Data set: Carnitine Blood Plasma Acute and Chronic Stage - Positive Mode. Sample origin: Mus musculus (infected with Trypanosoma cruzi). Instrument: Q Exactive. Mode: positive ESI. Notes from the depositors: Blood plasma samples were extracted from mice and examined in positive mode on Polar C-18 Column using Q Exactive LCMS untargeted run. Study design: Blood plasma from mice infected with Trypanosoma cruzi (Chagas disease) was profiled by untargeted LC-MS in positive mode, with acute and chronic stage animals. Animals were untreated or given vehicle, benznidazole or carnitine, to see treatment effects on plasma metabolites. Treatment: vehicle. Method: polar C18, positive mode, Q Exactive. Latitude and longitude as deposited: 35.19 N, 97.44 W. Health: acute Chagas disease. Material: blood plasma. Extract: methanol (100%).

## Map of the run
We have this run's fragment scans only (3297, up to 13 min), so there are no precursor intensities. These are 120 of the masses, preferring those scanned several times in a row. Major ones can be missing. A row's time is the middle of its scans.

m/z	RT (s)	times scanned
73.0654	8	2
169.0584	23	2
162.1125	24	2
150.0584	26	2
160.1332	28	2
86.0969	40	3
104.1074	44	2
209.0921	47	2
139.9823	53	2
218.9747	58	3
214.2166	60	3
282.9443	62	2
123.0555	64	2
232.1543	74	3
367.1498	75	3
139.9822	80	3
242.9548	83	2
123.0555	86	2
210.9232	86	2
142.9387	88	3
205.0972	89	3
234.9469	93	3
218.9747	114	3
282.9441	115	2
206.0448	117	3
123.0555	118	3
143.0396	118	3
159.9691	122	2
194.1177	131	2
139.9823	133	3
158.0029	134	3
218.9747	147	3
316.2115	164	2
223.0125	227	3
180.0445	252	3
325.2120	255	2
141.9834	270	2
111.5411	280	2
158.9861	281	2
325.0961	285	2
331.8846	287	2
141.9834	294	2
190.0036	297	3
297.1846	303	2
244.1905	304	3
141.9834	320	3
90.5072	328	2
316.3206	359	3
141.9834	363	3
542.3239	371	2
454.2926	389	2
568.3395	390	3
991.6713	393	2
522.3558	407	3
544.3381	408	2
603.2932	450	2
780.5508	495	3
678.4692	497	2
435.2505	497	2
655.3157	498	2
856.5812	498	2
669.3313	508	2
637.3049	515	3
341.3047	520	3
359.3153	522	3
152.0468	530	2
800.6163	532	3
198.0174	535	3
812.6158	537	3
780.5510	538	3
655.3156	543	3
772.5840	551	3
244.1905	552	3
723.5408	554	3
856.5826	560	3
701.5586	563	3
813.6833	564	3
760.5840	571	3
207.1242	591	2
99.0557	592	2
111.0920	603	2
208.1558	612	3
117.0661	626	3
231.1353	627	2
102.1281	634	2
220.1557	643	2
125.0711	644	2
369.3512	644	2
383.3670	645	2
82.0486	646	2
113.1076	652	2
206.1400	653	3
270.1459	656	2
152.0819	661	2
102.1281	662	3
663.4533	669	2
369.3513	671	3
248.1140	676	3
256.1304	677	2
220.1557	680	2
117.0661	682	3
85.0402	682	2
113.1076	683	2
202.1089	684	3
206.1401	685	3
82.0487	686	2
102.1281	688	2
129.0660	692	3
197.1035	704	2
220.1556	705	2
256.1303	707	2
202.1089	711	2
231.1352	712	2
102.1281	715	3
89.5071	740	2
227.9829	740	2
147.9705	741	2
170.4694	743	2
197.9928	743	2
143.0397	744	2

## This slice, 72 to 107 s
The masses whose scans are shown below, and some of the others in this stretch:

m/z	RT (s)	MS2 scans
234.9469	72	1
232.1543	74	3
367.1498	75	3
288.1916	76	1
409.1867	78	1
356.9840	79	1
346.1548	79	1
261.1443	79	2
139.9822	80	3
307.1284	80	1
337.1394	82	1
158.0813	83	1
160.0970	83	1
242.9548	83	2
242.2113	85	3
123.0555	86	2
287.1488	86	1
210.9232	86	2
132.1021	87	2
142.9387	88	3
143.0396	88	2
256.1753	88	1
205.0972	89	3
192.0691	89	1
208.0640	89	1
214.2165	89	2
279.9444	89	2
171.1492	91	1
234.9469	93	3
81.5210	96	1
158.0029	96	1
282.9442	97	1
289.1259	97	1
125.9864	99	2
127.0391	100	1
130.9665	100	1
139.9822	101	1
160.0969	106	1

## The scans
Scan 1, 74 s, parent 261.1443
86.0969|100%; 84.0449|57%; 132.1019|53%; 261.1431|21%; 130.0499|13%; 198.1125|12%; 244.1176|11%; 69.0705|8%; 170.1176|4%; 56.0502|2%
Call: C11H20N2O5, seen as [M+H]+. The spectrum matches gamma-Glutamylleucine, C(O)(CCC(N)C(=O)O)=NC(CC(C)C)C(=O)O (MSI level 2). A positional isomer or stereoisomer could give the same spectrum.
Annotated peaks:
  56.0502: C3H6N+
  84.0449: C4H6NO+
  86.0969: C5H12N+
  130.0499: C5H8NO3+
  132.1019: C6H14NO2+
  170.1176: C9H16NO2+ loss of C2H5NO3
  198.1125: C10H16NO3+ loss of CH5NO2
  244.1176: C11H18NO5+ loss of NH3
  261.1431: C11H21N2O5+ (precursor)

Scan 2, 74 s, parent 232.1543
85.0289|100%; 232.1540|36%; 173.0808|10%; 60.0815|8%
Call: [M]+ of CAR 4:0, C11H22NO4; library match, given at the level the spectrum supports. The spectrum gives chain length, not branching or attachment site.
Annotated peaks:
  60.0815: C3H10N+
  85.0289: C4H5O2+
  173.0808: C8H13O4+ loss of C3H9N
  232.1540: C11H22NO4+ (precursor)

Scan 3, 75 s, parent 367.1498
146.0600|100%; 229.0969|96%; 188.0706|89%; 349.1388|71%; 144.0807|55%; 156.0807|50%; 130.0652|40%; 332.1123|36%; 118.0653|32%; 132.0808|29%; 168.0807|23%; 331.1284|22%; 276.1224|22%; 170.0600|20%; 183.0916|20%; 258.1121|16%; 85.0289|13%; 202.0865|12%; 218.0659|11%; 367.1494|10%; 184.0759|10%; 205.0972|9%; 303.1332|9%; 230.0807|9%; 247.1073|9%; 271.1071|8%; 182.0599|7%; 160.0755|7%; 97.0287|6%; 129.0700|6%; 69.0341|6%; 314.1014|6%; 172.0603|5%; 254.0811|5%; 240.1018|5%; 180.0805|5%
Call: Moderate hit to 1-beta-D-Glucopyranosyl-L-tryptophan, NC(Cc1cn(C2OC(CO)C(O)C(O)C2O)c2ccccc12)C(=O)O; C17H22N2O7 as [M+H]+. The formula is firmer than the structure.
Annotated peaks:
  85.0289: C4H5O2+
  118.0653: C8H8N+
  129.0700: C10H9+
  130.0652: C9H8N+
  132.0808: C9H10N+
  144.0807: C10H10N+
  146.0600: C9H8NO+
  156.0807: C11H10N+
  160.0755: C10H10NO+
  168.0807: C12H10N+
  170.0600: C11H8NO+
  172.0603: C7H10NO4+
  180.0805: C13H10N+
  182.0599: C12H8NO+
  183.0916: C12H11N2+
  184.0759: C12H10NO+
  188.0706: C11H10NO2+
  202.0865: C12H12NO2+
  218.0659: C8H12NO6+
  229.0969: C13H13N2O2+
  240.1018: C15H14NO2+
  258.1121: C15H16NO3+
  332.1123: C17H18NO6+ loss of H2O + NH3
  367.1494: C17H23N2O7+ (precursor)

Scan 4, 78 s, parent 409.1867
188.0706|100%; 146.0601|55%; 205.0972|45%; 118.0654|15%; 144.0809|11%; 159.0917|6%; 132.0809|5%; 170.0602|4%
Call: Ion formula C22H25N4O4+; adduct and structure open. Estimated probability 1.00. Likely class: Indoles and derivatives.
Annotated peaks:
  118.0654: C8H8N+
  132.0809: C9H10N+
  144.0809: C10H10N+
  146.0601: C9H8NO+
  159.0917: C10H11N2+
  188.0706: C11H10NO2+
  205.0972: C11H13N2O2+

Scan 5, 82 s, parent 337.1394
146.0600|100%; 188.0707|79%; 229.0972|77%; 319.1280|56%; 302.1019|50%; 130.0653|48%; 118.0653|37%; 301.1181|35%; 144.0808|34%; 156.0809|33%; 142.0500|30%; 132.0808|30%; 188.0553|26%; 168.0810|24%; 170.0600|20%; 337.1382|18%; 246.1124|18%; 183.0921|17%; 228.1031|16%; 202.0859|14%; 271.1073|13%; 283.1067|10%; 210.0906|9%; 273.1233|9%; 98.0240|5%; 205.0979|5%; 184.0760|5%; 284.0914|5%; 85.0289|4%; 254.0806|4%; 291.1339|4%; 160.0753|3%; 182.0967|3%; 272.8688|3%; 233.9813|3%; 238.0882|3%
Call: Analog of 1-beta-D-Glucopyranosyl-L-tryptophan (NC(Cc1cn(C2OC(CO)C(O)C(O)C2O)c2ccccc12)C(=O)O); mass difference -30.0106, -CH2O. Formula C16H20N2O6, [M+H]+. The link is tentative.
Annotated peaks:
  85.0289: C4H5O2+
  118.0653: C8H8N+
  130.0653: C9H8N+
  132.0808: C9H10N+
  142.0500: C6H8NO3+
  144.0808: C10H10N+
  146.0600: C9H8NO+
  156.0809: C11H10N+
  160.0753: C10H10NO+
  168.0810: C12H10N+
  170.0600: C11H8NO+
  182.0967: C13H12N+
  183.0921: C12H11N2+
  184.0760: C12H10NO+
  188.0553: C7H10NO5+
  188.0707: C11H10NO2+
  202.0859: C12H12NO2+
  228.1031: C14H14NO2+
  229.0972: C13H13N2O2+
  246.1124: C14H16NO3+ loss of C2H5NO3
  273.1233: C15H17N2O3+ loss of CH2O2 + H2O
  284.0914: C16H14NO4+ loss of 2 H2O + NH3
  302.1019: C16H16NO5+ loss of H2O + NH3
  337.1382: C16H21N2O6+ (precursor)

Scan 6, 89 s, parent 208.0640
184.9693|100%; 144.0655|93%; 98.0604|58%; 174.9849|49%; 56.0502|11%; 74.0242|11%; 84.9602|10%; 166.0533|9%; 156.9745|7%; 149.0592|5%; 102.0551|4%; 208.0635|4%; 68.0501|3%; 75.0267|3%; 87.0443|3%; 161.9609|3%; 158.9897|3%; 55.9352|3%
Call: Ion formula probably C7H14NO4S+. Estimated probability 0.80.
Annotated peaks:
  56.0502: C3H6N+
  74.0242: C2H4NO2+
  98.0604: C5H8NO+
  102.0551: C4H8NO2+
  144.0655: C6H10NO3+ loss of CH4OS
  166.0533: C5H12NO3S+ loss of C2H2O
  208.0635: C7H14NO4S+ (precursor)

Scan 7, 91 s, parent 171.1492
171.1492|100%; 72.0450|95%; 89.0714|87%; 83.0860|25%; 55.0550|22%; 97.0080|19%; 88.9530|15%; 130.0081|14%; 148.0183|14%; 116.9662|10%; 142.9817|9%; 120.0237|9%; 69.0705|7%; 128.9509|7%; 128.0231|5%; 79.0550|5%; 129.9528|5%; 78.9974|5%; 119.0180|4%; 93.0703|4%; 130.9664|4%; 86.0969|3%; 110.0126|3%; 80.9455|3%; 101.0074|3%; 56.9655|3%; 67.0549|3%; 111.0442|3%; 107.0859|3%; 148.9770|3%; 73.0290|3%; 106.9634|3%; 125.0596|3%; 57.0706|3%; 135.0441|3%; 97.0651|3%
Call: Likely formula C9H18N2O ([M+H]+, ion C9H19N2O+). Estimated probability 0.90.
Ranked candidates for C9H18N2O [M+H]+:
  3-Cyclohexyl-1,1-dimethylurea, CN(C)C(=O)NC1CCCCC1: 24%
  not listed: 76%
Annotated peaks:
  55.0550: C4H7+
  69.0705: C5H9+
  72.0450: C3H6NO+ loss of C6H13N
  79.0550: C6H7+
  83.0860: C6H11+ loss of C3H8N2O
  89.0714: C3H9N2O+ loss of C6H10
  93.0703: C7H9+
  171.1492: C9H19N2O+ (precursor)

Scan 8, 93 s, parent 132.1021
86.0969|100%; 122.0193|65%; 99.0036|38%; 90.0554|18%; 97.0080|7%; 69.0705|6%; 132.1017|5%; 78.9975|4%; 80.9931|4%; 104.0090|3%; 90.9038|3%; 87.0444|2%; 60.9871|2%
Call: Likely formula C6H13NO2 ([M+H]+, ion C6H14NO2+). Estimated probability 0.99.
Ranked candidates for C6H13NO2 [M+H]+:
  Leucine, CC(C)CC(N)C(=O)O: 27%
  Isoleucine, CCC(C)C(N)C(=O)O: 13%
  Norleucine, CCCCC(N)C(=O)O: 3%
  not listed: 57%
Annotated peaks:
  69.0705: C5H9+ loss of CH5NO2
  86.0969: C5H12N+ loss of CH2O2
  90.0554: C3H8NO2+ loss of C3H6
  132.1017: C6H14NO2+ (precursor)

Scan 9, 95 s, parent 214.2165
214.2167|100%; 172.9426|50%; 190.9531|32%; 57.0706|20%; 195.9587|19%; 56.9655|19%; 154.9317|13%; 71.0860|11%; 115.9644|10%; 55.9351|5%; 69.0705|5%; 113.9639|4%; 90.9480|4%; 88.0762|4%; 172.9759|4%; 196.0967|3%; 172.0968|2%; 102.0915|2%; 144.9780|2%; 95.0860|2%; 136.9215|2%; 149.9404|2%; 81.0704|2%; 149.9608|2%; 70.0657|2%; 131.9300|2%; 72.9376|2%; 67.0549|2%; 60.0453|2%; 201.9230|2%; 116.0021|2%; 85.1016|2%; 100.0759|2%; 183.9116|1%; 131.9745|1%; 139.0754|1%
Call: Ion formula C13H28NO+; adduct and structure open. A better scan would help confirm this.

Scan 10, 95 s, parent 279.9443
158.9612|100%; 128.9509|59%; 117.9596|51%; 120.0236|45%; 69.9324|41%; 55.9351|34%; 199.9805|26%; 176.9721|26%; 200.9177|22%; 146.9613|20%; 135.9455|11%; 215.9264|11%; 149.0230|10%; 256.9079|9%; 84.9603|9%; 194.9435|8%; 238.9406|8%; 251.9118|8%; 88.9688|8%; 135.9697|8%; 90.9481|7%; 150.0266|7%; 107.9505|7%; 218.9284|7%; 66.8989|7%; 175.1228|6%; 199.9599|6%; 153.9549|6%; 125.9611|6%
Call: Likely inorganic or metal-containing ion. Estimated probability 0.80.

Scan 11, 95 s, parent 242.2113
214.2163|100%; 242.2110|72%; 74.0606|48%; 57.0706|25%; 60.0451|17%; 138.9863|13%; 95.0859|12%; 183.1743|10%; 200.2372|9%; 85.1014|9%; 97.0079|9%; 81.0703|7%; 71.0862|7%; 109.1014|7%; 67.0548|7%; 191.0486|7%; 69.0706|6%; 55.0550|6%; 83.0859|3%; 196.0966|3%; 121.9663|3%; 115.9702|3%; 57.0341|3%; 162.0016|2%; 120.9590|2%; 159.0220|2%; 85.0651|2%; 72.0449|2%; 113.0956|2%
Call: Ion formula C14H28NO2+; adduct and structure open. Estimated probability 0.97.
Annotated peaks:
  55.0550: C4H7+
  57.0706: C4H9+
  60.0451: C2H6NO+
  67.0548: C5H7+
  69.0706: C5H9+
  71.0862: C5H11+
  74.0606: C3H8NO+
  81.0703: C6H9+
  85.1014: C6H13+
  95.0859: C7H11+
  109.1014: C8H13+
  183.1743: C12H23O+ loss of C2H5NO
  214.2163: C13H28NO+ loss of CO
  242.2110: C14H28NO2+ (precursor)

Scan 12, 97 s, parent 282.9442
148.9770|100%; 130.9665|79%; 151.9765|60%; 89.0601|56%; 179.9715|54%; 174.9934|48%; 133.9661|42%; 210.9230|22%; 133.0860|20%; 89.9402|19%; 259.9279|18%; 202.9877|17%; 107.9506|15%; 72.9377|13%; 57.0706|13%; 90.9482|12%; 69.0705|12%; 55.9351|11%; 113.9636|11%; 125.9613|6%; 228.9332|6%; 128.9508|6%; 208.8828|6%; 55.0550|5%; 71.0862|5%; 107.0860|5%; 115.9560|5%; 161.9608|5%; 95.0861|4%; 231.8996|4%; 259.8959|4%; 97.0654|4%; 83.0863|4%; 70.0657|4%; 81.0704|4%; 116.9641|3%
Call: Likely inorganic or metal-containing ion. Estimated probability 0.80.

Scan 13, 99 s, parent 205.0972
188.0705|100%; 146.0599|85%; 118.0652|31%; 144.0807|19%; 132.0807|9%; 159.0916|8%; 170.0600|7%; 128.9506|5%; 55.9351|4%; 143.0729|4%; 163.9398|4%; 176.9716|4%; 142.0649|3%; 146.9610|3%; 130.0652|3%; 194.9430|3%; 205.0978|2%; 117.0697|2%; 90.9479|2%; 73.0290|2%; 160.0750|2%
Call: Neutral formula C11H12N2O2 ([M+H]+); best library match Tryptophan, SMILES c1ccc2c(CC(N)C(=O)O)c[nH]c2c1. Ambiguous: O=C(O)CNCc1c[nH]c2ccccc12 fits too.
Annotated peaks:
  117.0697: C9H9+ loss of C2H4N2O2
  118.0652: C8H8N+ loss of C3H5NO2
  130.0652: C9H8N+ loss of C2H5NO2
  132.0807: C9H10N+ loss of C2H3NO2
  142.0649: C10H8N+ loss of CH5NO2
  144.0807: C10H10N+ loss of CH3NO2
  146.0599: C9H8NO+ loss of C2H5NO
  159.0916: C10H11N2+ loss of CH2O2
  170.0600: C11H8NO+ loss of H2O + NH3
  188.0705: C11H10NO2+ loss of NH3
  205.0978: C11H13N2O2+ (precursor)

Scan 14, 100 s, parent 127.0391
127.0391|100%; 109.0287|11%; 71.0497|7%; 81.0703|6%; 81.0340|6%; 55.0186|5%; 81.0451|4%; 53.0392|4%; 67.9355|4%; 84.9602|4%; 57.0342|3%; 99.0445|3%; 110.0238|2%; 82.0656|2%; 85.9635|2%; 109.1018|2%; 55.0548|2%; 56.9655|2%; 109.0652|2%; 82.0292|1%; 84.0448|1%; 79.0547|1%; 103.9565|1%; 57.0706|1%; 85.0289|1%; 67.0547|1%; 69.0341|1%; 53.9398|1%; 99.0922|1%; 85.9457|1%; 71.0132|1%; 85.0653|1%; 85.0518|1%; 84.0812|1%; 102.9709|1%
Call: Ion formula C6H7O3+; adduct and structure open. Estimated probability 1.00.
Annotated peaks:
  53.0392: C4H5+ loss of C2H2O3
  55.0186: C3H3O+ loss of C3H4O2
  55.0548: C4H7+ loss of C2O3
  57.0342: C3H5O+ loss of C3H2O2
  69.0341: C4H5O+ loss of C2H2O2
  71.0132: C3H3O2+ loss of C3H4O
  71.0497: C4H7O+ loss of C2O2
  81.0340: C5H5O+ loss of CH2O2
  85.0289: C4H5O2+ loss of C2H2O
  99.0445: C5H7O2+ loss of CO
  109.0287: C6H5O2+ loss of H2O
  127.0391: C6H7O3+ (precursor)

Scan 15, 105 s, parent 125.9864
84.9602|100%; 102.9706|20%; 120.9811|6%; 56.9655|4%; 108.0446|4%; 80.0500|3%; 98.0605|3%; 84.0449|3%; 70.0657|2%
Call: Reads as calcium adduct ion (CaC3H4NO2+). Estimated probability 0.65.

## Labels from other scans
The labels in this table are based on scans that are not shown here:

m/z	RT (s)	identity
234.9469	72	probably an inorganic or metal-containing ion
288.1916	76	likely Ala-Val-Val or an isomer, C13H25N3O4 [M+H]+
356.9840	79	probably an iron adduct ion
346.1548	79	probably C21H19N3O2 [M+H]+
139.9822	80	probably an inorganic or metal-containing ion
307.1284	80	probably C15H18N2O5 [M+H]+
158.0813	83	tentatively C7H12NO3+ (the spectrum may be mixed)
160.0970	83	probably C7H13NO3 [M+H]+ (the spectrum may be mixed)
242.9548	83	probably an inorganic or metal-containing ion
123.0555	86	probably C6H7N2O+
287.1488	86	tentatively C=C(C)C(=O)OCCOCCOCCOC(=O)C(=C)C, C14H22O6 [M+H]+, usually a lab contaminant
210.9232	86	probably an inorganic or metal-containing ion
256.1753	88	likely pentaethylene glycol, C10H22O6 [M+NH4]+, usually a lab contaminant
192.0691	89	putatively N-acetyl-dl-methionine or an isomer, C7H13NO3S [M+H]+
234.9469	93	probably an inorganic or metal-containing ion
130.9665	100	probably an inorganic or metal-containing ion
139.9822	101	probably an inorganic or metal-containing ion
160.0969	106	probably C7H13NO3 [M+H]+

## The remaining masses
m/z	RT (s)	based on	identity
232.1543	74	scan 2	putatively CAR 4:0, C11H22NO4 [M]+
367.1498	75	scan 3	tentatively 1-beta-D-Glucopyranosyl-L-tryptophan or an isomer, C17H22N2O7 [M+H]+
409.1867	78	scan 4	C22H25N4O4+
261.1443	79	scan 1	putatively gamma-Glutamylleucine or an isomer, C11H20N2O5 [M+H]+
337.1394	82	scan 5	probably C16H20N2O6 [M+H]+
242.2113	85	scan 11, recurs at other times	C14H28NO2+ (perhaps background, or a peak's tail)
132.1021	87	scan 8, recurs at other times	probably C6H13NO2 [M+H]+ (perhaps background, or a peak's tail)
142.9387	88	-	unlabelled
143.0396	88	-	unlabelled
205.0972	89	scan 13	putatively Tryptophan or an isomer, C11H12N2O2 [M+H]+
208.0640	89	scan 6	tentatively C7H14NO4S+
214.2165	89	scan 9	probably C13H28NO+
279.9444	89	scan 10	probably an inorganic or metal-containing ion
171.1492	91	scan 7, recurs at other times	probably C9H18N2O [M+H]+ (perhaps background, or a peak's tail)
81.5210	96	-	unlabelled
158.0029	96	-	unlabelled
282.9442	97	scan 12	probably an inorganic or metal-containing ion
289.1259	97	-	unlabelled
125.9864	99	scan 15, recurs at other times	probably a calcium adduct ion (perhaps background, or a peak's tail)
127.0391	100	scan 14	C6H7O3+